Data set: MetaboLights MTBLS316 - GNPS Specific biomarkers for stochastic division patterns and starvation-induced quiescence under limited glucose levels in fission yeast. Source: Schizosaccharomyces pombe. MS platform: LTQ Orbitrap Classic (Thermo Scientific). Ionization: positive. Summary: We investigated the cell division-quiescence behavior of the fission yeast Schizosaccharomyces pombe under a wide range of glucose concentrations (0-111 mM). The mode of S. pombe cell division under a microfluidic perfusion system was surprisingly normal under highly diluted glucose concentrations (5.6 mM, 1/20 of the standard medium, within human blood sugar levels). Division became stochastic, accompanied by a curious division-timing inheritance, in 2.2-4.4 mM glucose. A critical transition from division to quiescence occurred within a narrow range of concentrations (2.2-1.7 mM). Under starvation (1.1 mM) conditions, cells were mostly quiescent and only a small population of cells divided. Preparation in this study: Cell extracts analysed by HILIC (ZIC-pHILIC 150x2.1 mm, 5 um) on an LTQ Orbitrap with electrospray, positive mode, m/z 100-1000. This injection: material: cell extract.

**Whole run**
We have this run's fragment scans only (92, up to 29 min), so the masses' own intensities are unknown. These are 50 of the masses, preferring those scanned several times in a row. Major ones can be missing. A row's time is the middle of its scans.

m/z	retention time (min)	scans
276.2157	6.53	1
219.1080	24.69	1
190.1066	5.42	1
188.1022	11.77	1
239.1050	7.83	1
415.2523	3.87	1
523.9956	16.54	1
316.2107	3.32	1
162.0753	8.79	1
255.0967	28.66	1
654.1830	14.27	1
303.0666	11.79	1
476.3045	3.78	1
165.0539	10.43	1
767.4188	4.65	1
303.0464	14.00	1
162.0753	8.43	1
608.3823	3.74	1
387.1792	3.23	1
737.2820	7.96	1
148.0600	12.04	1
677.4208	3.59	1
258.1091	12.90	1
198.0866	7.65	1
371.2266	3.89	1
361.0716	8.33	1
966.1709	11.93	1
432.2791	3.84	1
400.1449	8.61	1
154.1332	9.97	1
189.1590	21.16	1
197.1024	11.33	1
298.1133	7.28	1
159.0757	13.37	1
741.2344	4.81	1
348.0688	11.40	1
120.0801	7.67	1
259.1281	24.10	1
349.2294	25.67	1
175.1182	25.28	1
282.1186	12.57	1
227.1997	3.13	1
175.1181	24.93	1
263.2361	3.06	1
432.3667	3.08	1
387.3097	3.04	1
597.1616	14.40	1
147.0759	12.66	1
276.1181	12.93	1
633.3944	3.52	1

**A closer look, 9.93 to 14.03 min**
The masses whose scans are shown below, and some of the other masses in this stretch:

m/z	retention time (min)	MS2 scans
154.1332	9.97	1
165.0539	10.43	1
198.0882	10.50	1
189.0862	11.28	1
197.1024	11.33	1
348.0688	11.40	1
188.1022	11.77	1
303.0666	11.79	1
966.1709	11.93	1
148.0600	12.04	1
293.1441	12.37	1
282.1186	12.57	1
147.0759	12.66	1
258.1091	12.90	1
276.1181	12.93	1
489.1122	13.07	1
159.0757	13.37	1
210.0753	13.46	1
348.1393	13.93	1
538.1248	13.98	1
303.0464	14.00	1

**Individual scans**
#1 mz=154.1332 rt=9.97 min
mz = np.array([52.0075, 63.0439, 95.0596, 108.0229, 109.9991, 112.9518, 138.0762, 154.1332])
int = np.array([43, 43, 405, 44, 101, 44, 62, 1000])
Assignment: Ion C8H16N3+, likely [M+H]+ of C8H15N3; structure open.
Fragment ions:
154.1332 precursor
95.0596 C5H7N2+ loss of C3H9N

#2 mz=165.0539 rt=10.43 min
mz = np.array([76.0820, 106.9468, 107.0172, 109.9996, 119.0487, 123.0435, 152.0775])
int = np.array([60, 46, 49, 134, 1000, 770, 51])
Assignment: The ion is C9H9O3+.
Fragment ions:
123.0435 C7H7O2+ loss of C2H2O
119.0487 C8H7O+ loss of CH2O2

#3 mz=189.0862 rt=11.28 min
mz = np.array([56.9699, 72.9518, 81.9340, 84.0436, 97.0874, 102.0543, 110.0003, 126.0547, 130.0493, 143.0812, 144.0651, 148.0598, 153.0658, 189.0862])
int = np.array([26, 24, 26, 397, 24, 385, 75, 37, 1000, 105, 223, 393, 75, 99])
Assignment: The ion is C7H13N2O4+.
Fragment ions:
189.0862 precursor
153.0658 C7H9N2O2+ loss of 2 H2O
148.0598 C5H10NO4+ loss of C2H3N
144.0651 C6H10NO3+ loss of CH3NO
143.0812 C6H11N2O2+ loss of CH2O2
130.0493 C5H8NO3+ loss of C2H5NO
102.0543 C4H8NO2+ loss of C3H5NO2
84.0436 C4H6NO+ loss of C3H7NO3

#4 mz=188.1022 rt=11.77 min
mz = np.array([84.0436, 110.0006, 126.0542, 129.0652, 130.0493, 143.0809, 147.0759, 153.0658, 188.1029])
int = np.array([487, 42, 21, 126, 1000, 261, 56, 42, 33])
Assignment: Ion C7H14N3O3+, likely [M+H]+ of C7H13N3O3; structure open. Class: Carboxylic acids and derivatives.
Fragment ions:
188.1029 precursor
153.0658 C7H9N2O2+ loss of H2O + NH3
147.0759 C5H11N2O3+ loss of C2H3N
143.0809 C6H11N2O2+ loss of CH3NO
130.0493 C5H8NO3+ loss of C2H6N2
129.0652 C5H9N2O2+ loss of C2H5NO
84.0436 C4H6NO+ loss of C3H8N2O2
Structure candidates for C7H13N3O3 [M+H]+, most likely first:
CC(=N)NC(=O)CCC(N)C(=O)O (in silico) 0.11
C=C(N)NC(CCC(N)=O)C(=O)O (in silico) 0.06
none of these 0.83

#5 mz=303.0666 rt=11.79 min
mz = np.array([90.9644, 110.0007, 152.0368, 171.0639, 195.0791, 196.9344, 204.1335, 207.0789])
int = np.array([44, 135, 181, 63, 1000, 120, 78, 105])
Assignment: PIPES, O=S(=O)(O)CCN1CCN(CCS(=O)(=O)O)CC1; C8H18N2O6S2, [M+H]+. No standard was run. Class: Diazinanes.
Fragment ions:
207.0789 C7H15N2O3S+ loss of CH4O3S
195.0791 C6H15N2O3S+ loss of C2H4O3S
152.0368 C4H10NO3S+ loss of C4H9NO3S
Structure candidates for C8H18N2O6S2 [M+H]+, most likely first:
PIPES, O=S(=O)(O)CCN1CCN(CCS(=O)(=O)O)CC1 0.91
none of these 0.09

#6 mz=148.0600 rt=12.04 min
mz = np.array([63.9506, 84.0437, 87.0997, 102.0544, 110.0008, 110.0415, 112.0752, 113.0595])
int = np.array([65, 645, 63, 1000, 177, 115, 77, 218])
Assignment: Ion C5H10NO4+, likely [M+H]+ of C5H9NO4; structure open. Class: Carboxylic acids and derivatives.
Fragment ions:
102.0544 C4H8NO2+ loss of CH2O2
84.0437 C4H6NO+ loss of CH2O2 + H2O
Structure candidates for C5H9NO4 [M+H]+, most likely first:
glutamic acid, NC(CCC(=O)O)C(=O)O 0.30
threo-beta-Methylaspartic acid, CC(C(=O)O)C(N)C(=O)O 0.08
4-Hydroxyglutamate semialdehyde, NC(CC(O)C=O)C(=O)O 0.06
none of these 0.56

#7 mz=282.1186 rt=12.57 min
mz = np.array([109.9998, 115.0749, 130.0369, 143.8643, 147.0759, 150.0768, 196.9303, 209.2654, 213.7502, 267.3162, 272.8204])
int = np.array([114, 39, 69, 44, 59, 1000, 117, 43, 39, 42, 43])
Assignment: The ion is C11H16N5O4+.
Fragment ions:
150.0768 C6H8N5+ loss of C5H8O4
147.0759 C5H11N2O3+ loss of C6H5N3O

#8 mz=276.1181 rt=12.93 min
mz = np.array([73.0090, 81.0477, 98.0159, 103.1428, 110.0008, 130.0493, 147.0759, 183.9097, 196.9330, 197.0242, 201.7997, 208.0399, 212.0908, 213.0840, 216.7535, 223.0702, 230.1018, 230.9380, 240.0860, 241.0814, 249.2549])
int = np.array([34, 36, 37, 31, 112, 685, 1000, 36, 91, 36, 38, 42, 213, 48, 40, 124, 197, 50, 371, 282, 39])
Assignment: The ion is C10H18N3O6+. Class: Carboxylic acids and derivatives.
Fragment ions:
241.0814 C10H13N2O5+ loss of H2O + NH3
223.0702 C10H11N2O4+ loss of 2 H2O + NH3
147.0759 C5H11N2O3+ loss of C5H7NO3
130.0493 C5H8NO3+ loss of C5H10N2O3

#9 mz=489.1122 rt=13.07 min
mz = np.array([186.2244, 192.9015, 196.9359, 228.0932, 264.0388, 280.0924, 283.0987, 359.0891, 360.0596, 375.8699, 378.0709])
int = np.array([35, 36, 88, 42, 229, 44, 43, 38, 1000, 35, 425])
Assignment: The ion is C14H27N4O11P2+. Class: Pyrimidine nucleotides.
Fragment ions:
378.0709 C10H22NO10P2+ loss of C4H5N3O

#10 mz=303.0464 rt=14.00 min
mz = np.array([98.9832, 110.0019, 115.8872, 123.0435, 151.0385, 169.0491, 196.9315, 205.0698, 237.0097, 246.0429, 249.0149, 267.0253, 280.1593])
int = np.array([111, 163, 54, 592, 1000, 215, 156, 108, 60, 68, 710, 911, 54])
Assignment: Ion C8H16O10P+, likely [M+H]+ of C8H15O10P; structure open.
Fragment ions:
267.0253 C8H12O8P+ loss of 2 H2O
249.0149 C8H10O7P+ loss of 3 H2O
205.0698 C8H13O6+ loss of H3PO4
151.0385 C8H7O3+
123.0435 C7H7O2+
98.9832 H4O4P+
Structure candidates for C8H15O10P [M+H]+, most likely first:
O=C(O)CC1OC(COP(=O)(O)O)C(O)C(O)C1O 0.09
O=C(O)C(=O)CC(O)CC(O)C(O)COP(=O)(O)O (in silico) 0.04
none of these 0.87

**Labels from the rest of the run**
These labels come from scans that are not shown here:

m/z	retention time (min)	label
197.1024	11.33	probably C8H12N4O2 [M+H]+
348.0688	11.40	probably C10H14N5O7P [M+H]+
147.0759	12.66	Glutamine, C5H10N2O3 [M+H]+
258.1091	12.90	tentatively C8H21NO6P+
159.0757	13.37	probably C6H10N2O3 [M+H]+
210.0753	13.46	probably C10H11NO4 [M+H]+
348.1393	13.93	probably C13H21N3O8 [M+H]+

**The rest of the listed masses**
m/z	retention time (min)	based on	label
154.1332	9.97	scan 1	probably C8H15N3 [M+H]+
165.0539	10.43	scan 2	C9H9O3+
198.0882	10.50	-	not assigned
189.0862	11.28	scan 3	C7H13N2O4+
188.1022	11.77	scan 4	probably C7H13N3O3 [M+H]+
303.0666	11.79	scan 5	PIPES, C8H18N2O6S2 [M+H]+, usually a lab contaminant
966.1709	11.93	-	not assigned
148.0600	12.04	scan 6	probably C5H9NO4 [M+H]+
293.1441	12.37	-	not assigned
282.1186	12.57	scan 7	C11H16N5O4+
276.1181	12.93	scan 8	C10H18N3O6+
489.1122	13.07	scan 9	C14H27N4O11P2+
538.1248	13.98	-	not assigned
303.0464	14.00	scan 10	probably C8H15O10P [M+H]+